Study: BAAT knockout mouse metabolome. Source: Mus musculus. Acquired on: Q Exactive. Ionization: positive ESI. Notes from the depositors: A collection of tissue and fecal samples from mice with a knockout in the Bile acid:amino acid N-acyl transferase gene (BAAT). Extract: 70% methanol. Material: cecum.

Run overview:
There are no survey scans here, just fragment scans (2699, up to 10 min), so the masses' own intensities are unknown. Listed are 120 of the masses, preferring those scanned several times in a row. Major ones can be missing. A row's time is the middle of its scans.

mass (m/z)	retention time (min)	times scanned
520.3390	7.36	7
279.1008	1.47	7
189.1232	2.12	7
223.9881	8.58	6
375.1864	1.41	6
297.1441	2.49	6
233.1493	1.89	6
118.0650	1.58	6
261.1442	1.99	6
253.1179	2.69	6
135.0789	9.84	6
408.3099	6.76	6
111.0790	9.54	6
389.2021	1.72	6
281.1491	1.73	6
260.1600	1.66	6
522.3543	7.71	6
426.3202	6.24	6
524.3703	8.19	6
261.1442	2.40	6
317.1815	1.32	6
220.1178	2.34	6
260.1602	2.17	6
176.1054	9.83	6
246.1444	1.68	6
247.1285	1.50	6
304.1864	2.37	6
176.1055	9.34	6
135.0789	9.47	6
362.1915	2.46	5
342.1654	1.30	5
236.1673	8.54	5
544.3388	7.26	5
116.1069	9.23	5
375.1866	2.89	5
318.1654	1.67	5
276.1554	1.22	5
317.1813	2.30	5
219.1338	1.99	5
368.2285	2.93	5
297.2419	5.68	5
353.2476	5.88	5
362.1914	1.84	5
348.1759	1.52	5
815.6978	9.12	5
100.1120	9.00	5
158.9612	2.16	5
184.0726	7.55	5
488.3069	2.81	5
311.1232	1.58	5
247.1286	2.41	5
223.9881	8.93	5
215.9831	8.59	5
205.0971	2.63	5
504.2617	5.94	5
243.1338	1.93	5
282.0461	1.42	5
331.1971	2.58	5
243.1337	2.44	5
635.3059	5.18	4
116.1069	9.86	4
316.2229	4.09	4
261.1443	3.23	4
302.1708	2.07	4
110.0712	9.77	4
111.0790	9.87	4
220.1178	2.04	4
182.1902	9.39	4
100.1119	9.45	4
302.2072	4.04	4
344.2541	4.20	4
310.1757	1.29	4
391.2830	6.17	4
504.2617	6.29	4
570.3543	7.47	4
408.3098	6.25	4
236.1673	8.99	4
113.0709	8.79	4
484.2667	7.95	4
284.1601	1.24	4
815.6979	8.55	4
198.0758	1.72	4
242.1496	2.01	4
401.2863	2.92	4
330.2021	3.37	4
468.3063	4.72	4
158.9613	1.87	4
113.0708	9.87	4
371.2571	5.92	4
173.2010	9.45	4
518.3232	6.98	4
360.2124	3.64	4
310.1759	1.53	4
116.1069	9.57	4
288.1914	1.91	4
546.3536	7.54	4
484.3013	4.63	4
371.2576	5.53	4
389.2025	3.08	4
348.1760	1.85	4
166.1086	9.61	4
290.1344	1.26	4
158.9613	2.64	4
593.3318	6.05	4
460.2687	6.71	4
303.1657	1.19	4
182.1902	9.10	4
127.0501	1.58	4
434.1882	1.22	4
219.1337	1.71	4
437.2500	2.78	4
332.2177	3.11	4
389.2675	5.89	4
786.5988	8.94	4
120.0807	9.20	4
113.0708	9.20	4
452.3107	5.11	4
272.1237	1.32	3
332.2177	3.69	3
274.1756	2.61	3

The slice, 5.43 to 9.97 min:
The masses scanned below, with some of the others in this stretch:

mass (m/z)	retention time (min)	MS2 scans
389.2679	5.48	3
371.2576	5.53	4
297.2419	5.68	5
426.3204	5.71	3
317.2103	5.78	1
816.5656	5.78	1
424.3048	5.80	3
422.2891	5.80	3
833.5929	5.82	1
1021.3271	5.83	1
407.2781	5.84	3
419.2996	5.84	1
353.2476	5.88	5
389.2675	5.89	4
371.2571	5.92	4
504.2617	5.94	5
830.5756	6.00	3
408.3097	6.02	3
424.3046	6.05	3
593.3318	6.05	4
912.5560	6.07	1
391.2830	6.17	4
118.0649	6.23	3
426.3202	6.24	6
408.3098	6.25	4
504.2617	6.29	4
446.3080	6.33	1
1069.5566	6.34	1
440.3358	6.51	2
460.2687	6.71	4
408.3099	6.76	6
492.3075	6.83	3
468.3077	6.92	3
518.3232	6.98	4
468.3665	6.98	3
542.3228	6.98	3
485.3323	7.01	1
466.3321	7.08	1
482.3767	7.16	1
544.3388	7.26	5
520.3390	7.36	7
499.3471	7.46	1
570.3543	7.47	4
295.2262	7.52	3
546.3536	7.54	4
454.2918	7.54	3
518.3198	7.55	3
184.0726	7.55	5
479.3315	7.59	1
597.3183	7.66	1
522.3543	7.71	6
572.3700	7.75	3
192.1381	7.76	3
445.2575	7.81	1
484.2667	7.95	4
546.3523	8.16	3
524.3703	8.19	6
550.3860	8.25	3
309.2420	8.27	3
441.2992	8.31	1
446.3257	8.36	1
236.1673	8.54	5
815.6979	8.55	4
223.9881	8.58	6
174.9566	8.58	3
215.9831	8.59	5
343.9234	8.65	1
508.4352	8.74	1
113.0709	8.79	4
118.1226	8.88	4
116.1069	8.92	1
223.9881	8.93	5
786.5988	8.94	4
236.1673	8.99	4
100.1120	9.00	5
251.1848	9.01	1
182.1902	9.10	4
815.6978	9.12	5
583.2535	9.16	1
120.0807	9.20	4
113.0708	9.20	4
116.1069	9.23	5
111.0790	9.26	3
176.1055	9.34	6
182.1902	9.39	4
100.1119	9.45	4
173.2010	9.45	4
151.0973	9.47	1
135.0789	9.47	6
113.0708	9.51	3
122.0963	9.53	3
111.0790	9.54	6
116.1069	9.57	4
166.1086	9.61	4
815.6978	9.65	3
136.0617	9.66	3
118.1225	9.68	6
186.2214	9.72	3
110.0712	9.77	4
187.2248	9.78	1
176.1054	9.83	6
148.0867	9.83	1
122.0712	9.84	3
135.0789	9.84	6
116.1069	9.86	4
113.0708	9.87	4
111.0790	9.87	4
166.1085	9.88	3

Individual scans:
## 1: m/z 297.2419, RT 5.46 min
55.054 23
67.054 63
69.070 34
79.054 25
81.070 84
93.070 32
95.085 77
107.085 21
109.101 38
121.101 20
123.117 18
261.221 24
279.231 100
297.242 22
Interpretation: Ion formula C18H33O3+; adduct and structure open.
Annotated peaks:
  m/z 55.054 C4H7+
  m/z 67.054 C5H7+
  m/z 69.070 C5H9+
  m/z 79.054 C6H7+
  m/z 81.070 C6H9+
  m/z 93.070 C7H9+
  m/z 95.085 C7H11+
  m/z 107.085 C8H11+
  m/z 109.101 C8H13+
  m/z 121.101 C9H13+
  m/z 123.117 C9H15+
  m/z 261.221 C18H29O+ (loss of 2 H2O)
  m/z 279.231 C18H31O2+ (loss of H2O)
  m/z 297.242 C18H33O3+ precursor

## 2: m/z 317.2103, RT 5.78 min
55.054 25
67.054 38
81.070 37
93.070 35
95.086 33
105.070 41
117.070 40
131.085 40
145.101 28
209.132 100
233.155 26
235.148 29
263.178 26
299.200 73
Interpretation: Ion formula probably C20H29O3+.
Annotated peaks:
  m/z 55.054 C4H7+
  m/z 67.054 C5H7+
  m/z 81.070 C6H9+
  m/z 93.070 C7H9+
  m/z 95.086 C7H11+
  m/z 105.070 C8H9+
  m/z 117.070 C9H9+
  m/z 131.085 C10H11+
  m/z 145.101 C11H13+
  m/z 235.148 C18H19+
  m/z 299.200 C20H27O2+ (loss of H2O)

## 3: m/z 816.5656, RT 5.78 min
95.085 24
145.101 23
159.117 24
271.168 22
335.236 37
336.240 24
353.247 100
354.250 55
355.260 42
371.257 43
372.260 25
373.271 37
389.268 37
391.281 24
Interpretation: Fragments with one fitting formula: 159.117 C12H15+, 145.101 C11H13+, 95.085 C7H11+.

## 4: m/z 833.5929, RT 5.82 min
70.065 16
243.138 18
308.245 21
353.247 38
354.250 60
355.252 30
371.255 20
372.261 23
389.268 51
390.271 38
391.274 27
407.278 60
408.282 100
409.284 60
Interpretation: Ion formula probably C48H82NO10+. What was isolated is the M+1 isotope of that ion.

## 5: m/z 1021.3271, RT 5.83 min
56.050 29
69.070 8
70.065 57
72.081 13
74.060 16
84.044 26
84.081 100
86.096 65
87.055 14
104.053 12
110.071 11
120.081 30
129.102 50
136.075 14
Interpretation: Fragments with one fitting formula: 136.075 C8H10NO+, 129.102 C6H13N2O+, 120.081 C8H10N+, 110.071 C5H8N3+, 87.055 C3H7N2O+, 86.096 C5H12N+, 84.081 C5H10N+, 84.044 C4H6NO+, 74.060 C3H8NO+, 72.081 C4H10N+, 70.065 C4H8N+, 69.070 C5H9+, 56.050 C3H6N+.

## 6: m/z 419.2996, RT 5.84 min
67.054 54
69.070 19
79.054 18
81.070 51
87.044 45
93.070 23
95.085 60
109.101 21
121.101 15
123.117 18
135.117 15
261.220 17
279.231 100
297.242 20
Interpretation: Ranked ion formulas (unconfirmed): C22H43O7+, score 0.53. Top candidate: [M+H]+ of C22H42O7. Assuming C22H43O7+: fragment formulas: 297.242 C18H33O3+, 135.117 C10H15+, 123.117 C9H15+, 121.101 C9H13+, 109.101 C8H13+, 95.085 C7H11+, 93.070 C7H9+, 87.044 C4H7O2+, 81.070 C6H9+, 79.054 C6H7+, 69.070 C5H9+, 67.054 C5H7+.

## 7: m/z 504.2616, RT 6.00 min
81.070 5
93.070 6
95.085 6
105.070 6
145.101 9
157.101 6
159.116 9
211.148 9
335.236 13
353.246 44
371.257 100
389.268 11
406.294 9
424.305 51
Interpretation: Ion formula C24H42NO8S+; adduct and structure open. Much of the strong signal is not assigned to this ion.

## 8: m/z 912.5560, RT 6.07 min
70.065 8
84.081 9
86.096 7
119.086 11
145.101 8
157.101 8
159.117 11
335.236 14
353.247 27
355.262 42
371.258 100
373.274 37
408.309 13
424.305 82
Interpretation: Fragments with one fitting formula: 159.117 C12H15+, 157.101 C12H13+, 145.101 C11H13+, 119.086 C9H11+, 86.096 C5H12N+, 84.081 C5H10N+, 70.065 C4H8N+.

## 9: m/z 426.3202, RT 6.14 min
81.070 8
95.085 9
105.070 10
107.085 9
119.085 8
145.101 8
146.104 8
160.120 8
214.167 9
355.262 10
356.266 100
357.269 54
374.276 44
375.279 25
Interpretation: Ion formula C24H44NO5+; adduct and structure open. A better scan would help confirm this. Much of the strong signal is not assigned to this ion.

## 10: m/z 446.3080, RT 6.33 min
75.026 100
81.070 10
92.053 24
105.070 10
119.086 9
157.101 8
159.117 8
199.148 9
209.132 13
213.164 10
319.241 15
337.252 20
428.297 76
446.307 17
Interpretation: Ion formula probably C27H44NO2S+.
Annotated peaks:
  m/z 75.026 C3H7S+
  m/z 81.070 C6H9+
  m/z 92.053 C3H10NS+
  m/z 105.070 C8H9+
  m/z 119.086 C9H11+
  m/z 157.101 C12H13+
  m/z 159.117 C12H15+
  m/z 199.148 C15H19+
  m/z 209.132 C16H17+
  m/z 213.164 C16H21+
  m/z 319.241 C24H31+
  m/z 337.252 C24H33O+
  m/z 428.297 C27H42NOS+ (loss of H2O)
  m/z 446.307 C27H44NO2S+ precursor

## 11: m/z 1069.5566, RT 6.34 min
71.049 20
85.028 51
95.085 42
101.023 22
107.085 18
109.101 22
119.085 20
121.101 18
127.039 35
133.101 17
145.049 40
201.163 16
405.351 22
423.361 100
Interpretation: Fragments with one fitting formula: 133.101 C10H13+, 127.039 C6H7O3+, 121.101 C9H13+, 119.085 C9H11+, 109.101 C8H13+, 107.085 C8H11+, 101.023 C4H5O3+, 95.085 C7H11+, 85.028 C4H5O2+, 71.049 C4H7O+.

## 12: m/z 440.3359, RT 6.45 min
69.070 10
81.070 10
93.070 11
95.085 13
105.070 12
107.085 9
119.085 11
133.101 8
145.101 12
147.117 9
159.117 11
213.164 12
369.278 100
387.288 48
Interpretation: Likely Cholic Acid, Methyl Ester, COC(=O)CCC(C)C1CCC2C3C(O)CC4CC(O)CCC4(C)C3CC(O)C12C or a close isomer (C25H42O5, [M+NH4]+). Class: Steroids and steroid derivatives.
Possible structures for C25H42O5 [M+NH4]+ (probability):
  0.27 Cholic Acid, Methyl Ester, COC(=O)CCC(C)C1CCC2C3C(O)CC4CC(O)CCC4(C)C3CC(O)C12C
  0.06 CC(CC(C)C1CCC2C3C(O)CC4CC(O)CCC4(C)C3CC(O)C12C)C(=O)O
  0.03 COC(=O)CCC(C)C1CC(O)C2C3C(O)CC4CC(O)CCC4(C)C3CCC12C
  0.64 none of these
Annotated peaks:
  m/z 69.070 C5H9+
  m/z 81.070 C6H9+
  m/z 93.070 C7H9+
  m/z 95.085 C7H11+
  m/z 105.070 C8H9+
  m/z 107.085 C8H11+
  m/z 119.085 C9H11+
  m/z 133.101 C10H13+
  m/z 145.101 C11H13+
  m/z 147.117 C11H15+
  m/z 159.117 C12H15+
  m/z 213.164 C16H21+
  m/z 369.278 C25H37O2+
  m/z 387.288 C25H39O3+ (loss of 2 H2O + NH3)

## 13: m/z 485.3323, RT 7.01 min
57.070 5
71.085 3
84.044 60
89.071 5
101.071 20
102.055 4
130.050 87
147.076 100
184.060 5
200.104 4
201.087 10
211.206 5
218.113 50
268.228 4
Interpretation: C24H45N4O6+; most likely C24H44N4O6 as [M+H]+. No structure assigned. Class: Carboxylic acids and derivatives.
Possible structures for C24H44N4O6 [M+H]+ (probability):
  0.49 CCCCCCCCCCCCCC(=O)NCC(=O)NC(C)C(=O)NC(CCC(N)=O)C(=O)O
  0.51 none of these
Annotated peaks:
  m/z 57.070 C4H9+
  m/z 84.044 C4H6NO+
  m/z 89.071 C3H9N2O+
  m/z 101.071 C4H9N2O+
  m/z 102.055 C4H8NO2+
  m/z 130.050 C5H8NO3+
  m/z 147.076 C5H11N2O3+
  m/z 184.060 C8H10NO4+
  m/z 201.087 C8H13N2O4+
  m/z 211.206 C14H27O+
  m/z 218.113 C8H16N3O4+
  m/z 268.228 C16H30NO2+

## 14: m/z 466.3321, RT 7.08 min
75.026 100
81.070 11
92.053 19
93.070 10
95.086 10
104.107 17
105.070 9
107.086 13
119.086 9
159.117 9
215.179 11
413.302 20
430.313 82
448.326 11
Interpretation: C27H48NO3S+; most likely C27H47NO3S as [M+H]+. No structure assigned. Class: Steroids and steroid derivatives.
Possible structures for C27H47NO3S [M+H]+ (probability):
  0.16 CSCCNC(=O)CCC(C)C1CCC2C3CCC4CC(O)CCC4(C)C3CC(O)C12C
  0.11 CSCCNC(=O)CCC(C)C1CCC2C3C(O)CC4CC(O)CCC4(C)C3CCC12C
  0.03 CSCCNC(=O)CCC(C)C1CCC2C3CC(O)C4CC(O)CCC4(C)C3CCC12C (in silico)
  0.70 none of these
Annotated peaks:
  m/z 75.026 C3H7S+
  m/z 81.070 C6H9+
  m/z 92.053 C3H10NS+
  m/z 93.070 C7H9+
  m/z 95.086 C7H11+
  m/z 104.107 C5H14NO+
  m/z 105.070 C8H9+
  m/z 107.086 C8H11+
  m/z 119.086 C9H11+
  m/z 159.117 C12H15+
  m/z 215.179 C16H23+
  m/z 430.313 C27H44NOS+ (loss of 2 H2O)

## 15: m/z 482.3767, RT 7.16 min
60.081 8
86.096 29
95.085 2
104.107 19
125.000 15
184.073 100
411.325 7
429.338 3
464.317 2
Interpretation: Fragments with one fitting formula: 104.107 C5H14NO+, 86.096 C5H12N+, 60.081 C3H10N+.

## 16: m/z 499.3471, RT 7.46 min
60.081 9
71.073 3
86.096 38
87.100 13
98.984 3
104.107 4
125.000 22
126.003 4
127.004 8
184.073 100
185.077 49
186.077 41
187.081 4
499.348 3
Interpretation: Fragments with one fitting formula: 86.096 C5H12N+, 60.081 C3H10N+.

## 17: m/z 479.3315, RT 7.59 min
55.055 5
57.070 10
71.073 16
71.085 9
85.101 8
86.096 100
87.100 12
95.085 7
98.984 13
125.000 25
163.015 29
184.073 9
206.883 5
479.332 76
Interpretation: A weak lead: LPC 16:0, C24H50NO7P, [M+H-H2O]+. What was isolated is the M+1 isotope of that ion.

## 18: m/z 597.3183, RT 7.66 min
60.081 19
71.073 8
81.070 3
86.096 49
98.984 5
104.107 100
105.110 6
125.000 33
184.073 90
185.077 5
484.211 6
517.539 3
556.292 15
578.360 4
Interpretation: Fragments with one fitting formula: 104.107 C5H14NO+, 86.096 C5H12N+, 60.081 C3H10N+.

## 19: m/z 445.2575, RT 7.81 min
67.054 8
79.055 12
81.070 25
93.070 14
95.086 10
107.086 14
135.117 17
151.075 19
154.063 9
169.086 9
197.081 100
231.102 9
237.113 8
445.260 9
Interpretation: Ion formula C26H37O6+; adduct and structure open.
Annotated peaks:
  m/z 67.054 C5H7+
  m/z 79.055 C6H7+
  m/z 81.070 C6H9+
  m/z 93.070 C7H9+
  m/z 95.086 C7H11+
  m/z 107.086 C8H11+
  m/z 135.117 C10H15+
  m/z 151.075 C9H11O2+
  m/z 169.086 C9H13O3+
  m/z 197.081 C10H13O4+
  m/z 445.260 C26H37O6+ precursor

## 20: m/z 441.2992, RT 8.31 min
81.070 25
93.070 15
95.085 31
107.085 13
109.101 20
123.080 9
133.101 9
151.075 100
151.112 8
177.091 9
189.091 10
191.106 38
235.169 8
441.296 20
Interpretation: Ion formula probably C28H41O4+. Class: Prenol lipids.
Annotated peaks:
  m/z 81.070 C6H9+
  m/z 93.070 C7H9+
  m/z 95.085 C7H11+
  m/z 107.085 C8H11+
  m/z 109.101 C8H13+
  m/z 123.080 C8H11O+
  m/z 133.101 C10H13+
  m/z 151.075 C9H11O2+
  m/z 151.112 C10H15O+
  m/z 177.091 C11H13O2+
  m/z 189.091 C12H13O2+
  m/z 191.106 C12H15O2+
  m/z 235.169 C15H23O2+
  m/z 441.296 C28H41O4+ precursor

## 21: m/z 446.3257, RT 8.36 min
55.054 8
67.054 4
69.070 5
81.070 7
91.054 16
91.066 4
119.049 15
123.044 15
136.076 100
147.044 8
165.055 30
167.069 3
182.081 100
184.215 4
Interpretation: Ion formula C27H44NO4+; adduct and structure open. Class: Carboxylic acids and derivatives.
Annotated peaks:
  m/z 55.054 C4H7+
  m/z 69.070 C5H9+
  m/z 81.070 C6H9+
  m/z 91.054 C7H7+
  m/z 119.049 C8H7O+
  m/z 123.044 C7H7O2+
  m/z 136.076 C8H10NO+
  m/z 147.044 C9H7O2+
  m/z 165.055 C9H9O3+
  m/z 182.081 C9H12NO3+

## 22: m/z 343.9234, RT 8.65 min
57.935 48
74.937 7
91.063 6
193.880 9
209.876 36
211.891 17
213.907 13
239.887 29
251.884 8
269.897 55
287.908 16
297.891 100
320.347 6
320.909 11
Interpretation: Likely inorganic or metal-containing ion.

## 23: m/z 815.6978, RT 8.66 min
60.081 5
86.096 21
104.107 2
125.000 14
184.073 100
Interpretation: Fragments are those of a sphingomyelin. Mass fits SM 42:1;O2, C47H95N2O6P, as [M+H]+. Sum composition; the individual chains are not resolved.
Annotated peaks:
  m/z 60.081 C3H10N+
  m/z 86.096 C5H12N+
  m/z 125.000 C2H6O4P+
  m/z 184.073 C5H15NO4P+

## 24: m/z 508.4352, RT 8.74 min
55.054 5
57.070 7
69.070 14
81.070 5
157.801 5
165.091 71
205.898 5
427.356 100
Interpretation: Ion formula C31H58NO4+; adduct and structure open. Class: Prenol lipids.
Annotated peaks:
  m/z 55.054 C4H7+
  m/z 57.070 C4H9+
  m/z 69.070 C5H9+
  m/z 81.070 C6H9+
  m/z 165.091 C10H13O2+
  m/z 427.356 C29H47O2+

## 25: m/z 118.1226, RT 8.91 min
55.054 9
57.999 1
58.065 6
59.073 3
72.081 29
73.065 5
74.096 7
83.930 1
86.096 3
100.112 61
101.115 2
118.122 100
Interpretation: C6H16NO+; most likely C6H15NO as [M+H]+. No structure assigned.
Possible structures for C6H15NO [M+H]+ (probability):
  0.38 N,N-Diethylethanolamine, CCN(CC)CCO
  0.07 3-(ethylamino)butan-2-ol, CCNC(C)C(C)O
  0.55 none of these
Annotated peaks:
  m/z 55.054 C4H7+
  m/z 58.065 C3H8N+ (loss of C3H8O)
  m/z 72.081 C4H10N+ (loss of C2H6O)
  m/z 73.065 C4H9O+ (loss of C2H7N)
  m/z 74.096 C4H12N+ (loss of C2H4O)
  m/z 86.096 C5H12N+ (loss of CH4O)
  m/z 100.112 C6H14N+ (loss of H2O)
  m/z 118.122 C6H16NO+ precursor

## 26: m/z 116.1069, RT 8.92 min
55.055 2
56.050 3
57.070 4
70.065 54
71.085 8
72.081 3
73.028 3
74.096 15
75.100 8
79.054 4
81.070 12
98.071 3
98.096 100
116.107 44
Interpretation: Ion formula C6H14NO+; adduct and structure open.
Annotated peaks:
  m/z 70.065 C4H8N+ (loss of C2H6O)
  m/z 71.085 C5H11+ (loss of CH3NO)
  m/z 74.096 C4H12N+ (loss of C2H2O)
  m/z 81.070 C6H9+ (loss of H2O + NH3)
  m/z 98.096 C6H12N+ (loss of H2O)
  m/z 116.107 C6H14NO+ precursor

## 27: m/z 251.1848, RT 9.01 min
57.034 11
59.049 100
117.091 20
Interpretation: C12H27O5+; most likely C12H26O5 as [M+H]+. No structure assigned. Class: Organooxygen compounds.
Possible structures for C12H26O5 [M+H]+ (probability):
  0.54 Tetrapropylene glycol, CC(O)COC(C)COC(C)COC(C)CO
  0.07 CC(O)COCC(C)OC(C)COCC(C)O
  0.06 1-[2-[2-(2-hydroxypropoxy)propoxy]propoxy]propan-2-ol, CC(O)COCC(C)OCC(C)OCC(C)O
  0.04 3-[3-[3-(3-hydroxypropoxy)propoxy]propoxy]propan-1-ol, OCCCOCCCOCCCOCCCO
  0.29 none of these
Annotated peaks:
  m/z 57.034 C3H5O+
  m/z 59.049 C3H7O+
  m/z 117.091 C6H13O2+

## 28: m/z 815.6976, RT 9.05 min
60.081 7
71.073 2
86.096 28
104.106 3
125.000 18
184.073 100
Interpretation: Lipid: SM 42:1;O2 (C47H95N2O6P, [M+H]+). Sum composition; the individual chains are not resolved.
Annotated peaks:
  m/z 60.081 C3H10N+
  m/z 86.096 C5H12N+
  m/z 125.000 C2H6O4P+
  m/z 184.073 C5H15NO4P+

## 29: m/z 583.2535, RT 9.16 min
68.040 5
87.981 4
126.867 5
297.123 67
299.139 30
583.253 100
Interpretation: Ion formula C33H35N4O6+; adduct and structure open.
Possible structures for C33H34N4O6 [M+H]+ (probability):
  0.36 C=CC1=C(C)C(=O)NC1=Cc1[nH]c(Cc2[nH]c3c(c2CCC(=O)O)C(C)C2=C(C=C)C(=O)NC2=C3)c(CCC(=O)O)c1C
  0.04 COc1cn2c(c(Cc3c4n(cc(OC)c3=O)-c3c(ccnc3CC(C)C)C4O)c1=O)C(=O)c1ccnc(CC(C)C)c1-2 (in silico)
  0.60 none of these
Annotated peaks:
  m/z 297.123 C17H17N2O3+
  m/z 299.139 C17H19N2O3+
  m/z 583.253 C33H35N4O6+ precursor

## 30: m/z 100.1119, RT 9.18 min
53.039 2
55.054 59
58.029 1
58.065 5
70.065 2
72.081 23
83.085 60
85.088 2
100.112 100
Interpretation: Ion formula C6H14N+; adduct and structure open. Class: Organonitrogen compounds. May be an in-source fragment.
Annotated peaks:
  m/z 55.054 C4H7+ (loss of C2H7N)
  m/z 58.065 C3H8N+ (loss of C3H6)
  m/z 72.081 C4H10N+ (loss of C2H4)
  m/z 83.085 C6H11+ (loss of NH3)
  m/z 100.112 C6H14N+ precursor

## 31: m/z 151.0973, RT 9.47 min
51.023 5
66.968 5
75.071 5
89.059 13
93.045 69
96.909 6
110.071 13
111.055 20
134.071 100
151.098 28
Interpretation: Ion formula probably C7H11N4+.
Annotated peaks:
  m/z 51.023 C4H3+
  m/z 93.045 C5H5N2+ (loss of C2H6N2)
  m/z 110.071 C5H8N3+ (loss of C2H3N)
  m/z 134.071 C7H8N3+ (loss of NH3)
  m/z 151.098 C7H11N4+ precursor

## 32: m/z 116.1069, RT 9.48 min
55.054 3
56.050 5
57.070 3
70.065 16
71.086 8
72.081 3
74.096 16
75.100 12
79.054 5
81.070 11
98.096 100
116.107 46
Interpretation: Ion formula C6H14NO+; adduct and structure open. Class: Organooxygen compounds.
Annotated peaks:
  m/z 56.050 C3H6N+ (loss of C3H8O)
  m/z 70.065 C4H8N+ (loss of C2H6O)
  m/z 71.086 C5H11+ (loss of CH3NO)
  m/z 74.096 C4H12N+ (loss of C2H2O)
  m/z 81.070 C6H9+ (loss of H2O + NH3)
  m/z 98.096 C6H12N+ (loss of H2O)
  m/z 116.107 C6H14NO+ precursor

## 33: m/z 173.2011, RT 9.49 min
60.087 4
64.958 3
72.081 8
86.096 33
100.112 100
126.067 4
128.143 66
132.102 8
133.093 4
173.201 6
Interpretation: C10H25N2+; most likely C10H24N2 as [M+H]+. No structure assigned. Class: Organonitrogen compounds.
Possible structures for C10H24N2 [M+H]+ (probability):
  0.13 1-N,1-N,3-N-triethylbutane-1,3-diamine, CCNC(C)CCN(CC)CC
  0.87 none of these
Annotated peaks:
  m/z 72.081 C4H10N+
  m/z 86.096 C5H12N+ (loss of C5H13N)
  m/z 100.112 C6H14N+ (loss of C4H11N)
  m/z 128.143 C8H18N+ (loss of C2H7N)
  m/z 173.201 C10H25N2+ precursor

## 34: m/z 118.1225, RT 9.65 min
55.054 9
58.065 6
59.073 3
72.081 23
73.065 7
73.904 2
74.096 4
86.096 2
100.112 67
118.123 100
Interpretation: C6H16NO+; most likely C6H15NO as [M+H]+. No structure assigned.
Possible structures for C6H15NO [M+H]+ (probability):
  0.37 N,N-Diethylethanolamine, CCN(CC)CCO
  0.07 3-(ethylamino)butan-2-ol, CCNC(C)C(C)O
  0.56 none of these
Annotated peaks:
  m/z 55.054 C4H7+
  m/z 58.065 C3H8N+ (loss of C3H8O)
  m/z 72.081 C4H10N+ (loss of C2H6O)
  m/z 73.065 C4H9O+ (loss of C2H7N)
  m/z 74.096 C4H12N+ (loss of C2H4O)
  m/z 100.112 C6H14N+ (loss of H2O)
  m/z 118.123 C6H16NO+ precursor

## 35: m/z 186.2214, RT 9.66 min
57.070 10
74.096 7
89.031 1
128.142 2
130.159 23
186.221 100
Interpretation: Ion formula C12H28N+; adduct and structure open. Class: Organonitrogen compounds.
Annotated peaks:
  m/z 57.070 C4H9+
  m/z 74.096 C4H12N+
  m/z 128.142 C8H18N+ (loss of C4H10)
  m/z 130.159 C8H20N+ (loss of C4H8)
  m/z 186.221 C12H28N+ precursor

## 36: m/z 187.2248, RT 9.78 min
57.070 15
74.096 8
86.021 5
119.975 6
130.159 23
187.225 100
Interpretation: Ion formula probably C12H28N+. Class: Organonitrogen compounds. What was isolated is the M+1 isotope of that ion.

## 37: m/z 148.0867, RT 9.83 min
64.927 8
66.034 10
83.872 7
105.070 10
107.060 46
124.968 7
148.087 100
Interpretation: Ion formula C8H10N3+; adduct and structure open.
Annotated peaks:
  m/z 66.034 C4H4N+ (loss of C4H6N2)
  m/z 107.060 C6H7N2+ (loss of C2H3N)
  m/z 148.087 C8H10N3+ precursor

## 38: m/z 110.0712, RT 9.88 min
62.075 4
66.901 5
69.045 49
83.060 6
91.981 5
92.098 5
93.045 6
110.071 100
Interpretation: Ion formula C5H8N3+; adduct and structure open.
Annotated peaks:
  m/z 69.045 C3H5N2+ (loss of C2H3N)
  m/z 83.060 C4H7N2+ (loss of HCN)
  m/z 93.045 C5H5N2+ (loss of NH3)
  m/z 110.071 C5H8N3+ precursor

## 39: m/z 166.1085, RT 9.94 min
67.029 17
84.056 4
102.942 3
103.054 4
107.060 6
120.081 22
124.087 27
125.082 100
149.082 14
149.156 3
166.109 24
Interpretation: Ion formula C7H12N5+; adduct and structure open.
Annotated peaks:
  m/z 67.029 C3H3N2+ (loss of C4H9N3)
  m/z 84.056 C3H6N3+ (loss of C4H6N2)
  m/z 107.060 C6H7N2+ (loss of CH5N3)
  m/z 124.087 C6H10N3+ (loss of CH2N2)
  m/z 125.082 C5H9N4+ (loss of C2H3N)
  m/z 149.082 C7H9N4+ (loss of NH3)
  m/z 166.109 C7H12N5+ precursor

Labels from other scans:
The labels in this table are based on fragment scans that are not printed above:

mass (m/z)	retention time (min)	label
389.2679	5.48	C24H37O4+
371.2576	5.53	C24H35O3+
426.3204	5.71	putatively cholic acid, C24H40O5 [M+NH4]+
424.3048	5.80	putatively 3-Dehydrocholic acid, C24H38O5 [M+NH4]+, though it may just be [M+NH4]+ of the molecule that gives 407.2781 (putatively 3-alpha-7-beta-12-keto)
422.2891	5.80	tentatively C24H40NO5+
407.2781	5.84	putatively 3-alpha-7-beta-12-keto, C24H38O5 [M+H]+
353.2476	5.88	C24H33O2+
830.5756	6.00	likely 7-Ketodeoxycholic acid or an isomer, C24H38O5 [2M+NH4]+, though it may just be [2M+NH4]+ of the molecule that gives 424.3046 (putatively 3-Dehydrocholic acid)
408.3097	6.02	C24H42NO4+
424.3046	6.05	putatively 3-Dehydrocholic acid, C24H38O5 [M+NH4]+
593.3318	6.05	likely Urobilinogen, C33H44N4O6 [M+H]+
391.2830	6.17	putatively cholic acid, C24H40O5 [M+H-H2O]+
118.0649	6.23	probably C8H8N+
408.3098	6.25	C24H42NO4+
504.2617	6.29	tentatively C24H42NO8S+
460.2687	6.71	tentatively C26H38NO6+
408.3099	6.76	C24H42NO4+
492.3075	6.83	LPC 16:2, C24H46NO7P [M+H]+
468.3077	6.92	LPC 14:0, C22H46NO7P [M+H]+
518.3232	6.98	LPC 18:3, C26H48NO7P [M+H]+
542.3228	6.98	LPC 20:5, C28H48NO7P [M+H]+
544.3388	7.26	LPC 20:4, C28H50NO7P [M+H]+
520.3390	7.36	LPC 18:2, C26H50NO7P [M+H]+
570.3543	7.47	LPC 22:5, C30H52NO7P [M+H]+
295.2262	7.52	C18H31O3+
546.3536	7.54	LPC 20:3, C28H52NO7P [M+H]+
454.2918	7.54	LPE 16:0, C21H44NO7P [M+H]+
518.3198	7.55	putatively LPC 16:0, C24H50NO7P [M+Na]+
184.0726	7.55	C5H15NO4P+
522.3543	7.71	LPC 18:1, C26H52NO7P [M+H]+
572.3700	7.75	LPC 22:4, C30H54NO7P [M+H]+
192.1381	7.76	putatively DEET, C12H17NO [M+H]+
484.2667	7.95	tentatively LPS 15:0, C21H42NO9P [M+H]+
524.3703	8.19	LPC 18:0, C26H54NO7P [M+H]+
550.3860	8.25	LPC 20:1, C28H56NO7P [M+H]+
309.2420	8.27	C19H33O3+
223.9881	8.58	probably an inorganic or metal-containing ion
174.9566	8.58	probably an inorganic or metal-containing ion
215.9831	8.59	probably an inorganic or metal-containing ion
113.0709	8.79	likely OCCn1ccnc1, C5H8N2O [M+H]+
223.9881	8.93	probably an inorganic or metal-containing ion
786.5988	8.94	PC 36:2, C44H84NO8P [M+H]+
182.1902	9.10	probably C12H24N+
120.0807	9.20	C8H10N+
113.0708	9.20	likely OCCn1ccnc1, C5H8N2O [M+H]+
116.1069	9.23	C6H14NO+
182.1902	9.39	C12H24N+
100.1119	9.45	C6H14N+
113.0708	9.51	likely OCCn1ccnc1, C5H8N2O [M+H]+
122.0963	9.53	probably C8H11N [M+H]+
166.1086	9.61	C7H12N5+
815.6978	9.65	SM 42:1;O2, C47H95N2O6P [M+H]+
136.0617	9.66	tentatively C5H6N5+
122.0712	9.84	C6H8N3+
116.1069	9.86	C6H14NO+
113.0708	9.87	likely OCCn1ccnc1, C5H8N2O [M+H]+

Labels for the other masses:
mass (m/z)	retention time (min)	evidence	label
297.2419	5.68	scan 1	C18H33O3+
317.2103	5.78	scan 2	tentatively C20H29O3+
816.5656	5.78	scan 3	unknown
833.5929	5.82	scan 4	perhaps an isotope peak of C48H82NO10+
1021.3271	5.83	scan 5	unknown
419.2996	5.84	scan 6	unknown
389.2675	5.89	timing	probably [M+H-H2O]+ of the molecule that gives 407.2781 (putatively 3-alpha-7-beta-12-keto)
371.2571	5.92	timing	probably [M+H-2H2O]+ of the molecule that gives 407.2781 (putatively 3-alpha-7-beta-12-keto)
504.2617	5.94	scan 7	probably C24H42NO8S+ (the spectrum may be mixed)
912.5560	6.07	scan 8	unknown
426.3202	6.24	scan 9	probably C24H44NO5+ (the spectrum may be mixed)
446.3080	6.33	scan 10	tentatively C27H44NO2S+
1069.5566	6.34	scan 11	unknown
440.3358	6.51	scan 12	likely Cholic Acid, Methyl Ester or an isomer, C25H42O5 [M+NH4]+
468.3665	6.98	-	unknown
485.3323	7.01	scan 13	probably C24H44N4O6 [M+H]+
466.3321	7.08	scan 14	probably C27H47NO3S [M+H]+
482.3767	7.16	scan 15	unknown
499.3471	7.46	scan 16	unknown
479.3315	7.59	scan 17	perhaps an isotope peak of C24H49NO6P+
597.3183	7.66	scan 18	unknown
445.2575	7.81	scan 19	C26H37O6+
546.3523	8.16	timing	probably [M+Na]+ of the molecule that gives 524.3703 (LPC 18:0)
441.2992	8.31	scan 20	tentatively C28H41O4+
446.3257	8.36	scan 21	C27H44NO4+
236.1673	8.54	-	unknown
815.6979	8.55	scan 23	SM 42:1;O2, C47H95N2O6P [M+H]+
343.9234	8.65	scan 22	probably an inorganic or metal-containing ion
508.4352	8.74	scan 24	C31H58NO4+
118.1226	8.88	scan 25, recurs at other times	probably C6H15NO [M+H]+ (perhaps background, or a peak's tail)
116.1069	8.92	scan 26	C6H14NO+
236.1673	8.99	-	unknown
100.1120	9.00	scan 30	C6H14N+
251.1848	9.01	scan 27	probably C12H26O5 [M+H]+
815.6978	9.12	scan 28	SM 42:1;O2, C47H95N2O6P [M+H]+
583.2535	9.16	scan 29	C33H35N4O6+
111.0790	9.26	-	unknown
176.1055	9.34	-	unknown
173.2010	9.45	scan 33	probably C10H24N2 [M+H]+
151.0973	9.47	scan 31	tentatively C7H11N4+
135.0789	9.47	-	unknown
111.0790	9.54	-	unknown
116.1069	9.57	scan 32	C6H14NO+
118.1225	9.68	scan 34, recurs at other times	probably C6H15NO [M+H]+ (perhaps background, or a peak's tail)
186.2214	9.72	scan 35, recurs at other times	C12H28N+ (perhaps background, or a peak's tail)
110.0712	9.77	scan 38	C5H8N3+
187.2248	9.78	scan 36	perhaps an isotope peak of C12H28N+
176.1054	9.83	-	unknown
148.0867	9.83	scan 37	C8H10N3+
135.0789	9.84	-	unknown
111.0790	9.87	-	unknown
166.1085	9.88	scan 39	C7H12N5+

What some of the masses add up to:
- At 5.84 min, 3 masses probably come from one molecule, putatively 3-alpha-7-beta-12-keto (C24H38O5): 407.2781 [M+H]+, 389.2675 [M+H-H2O]+ and 371.2571 [M+H-2H2O]+.
- At 8.19 min, 2 masses probably come from one molecule, LPC 18:0 (C26H54NO7P): 524.3703 [M+H]+ and 546.3523 [M+Na]+.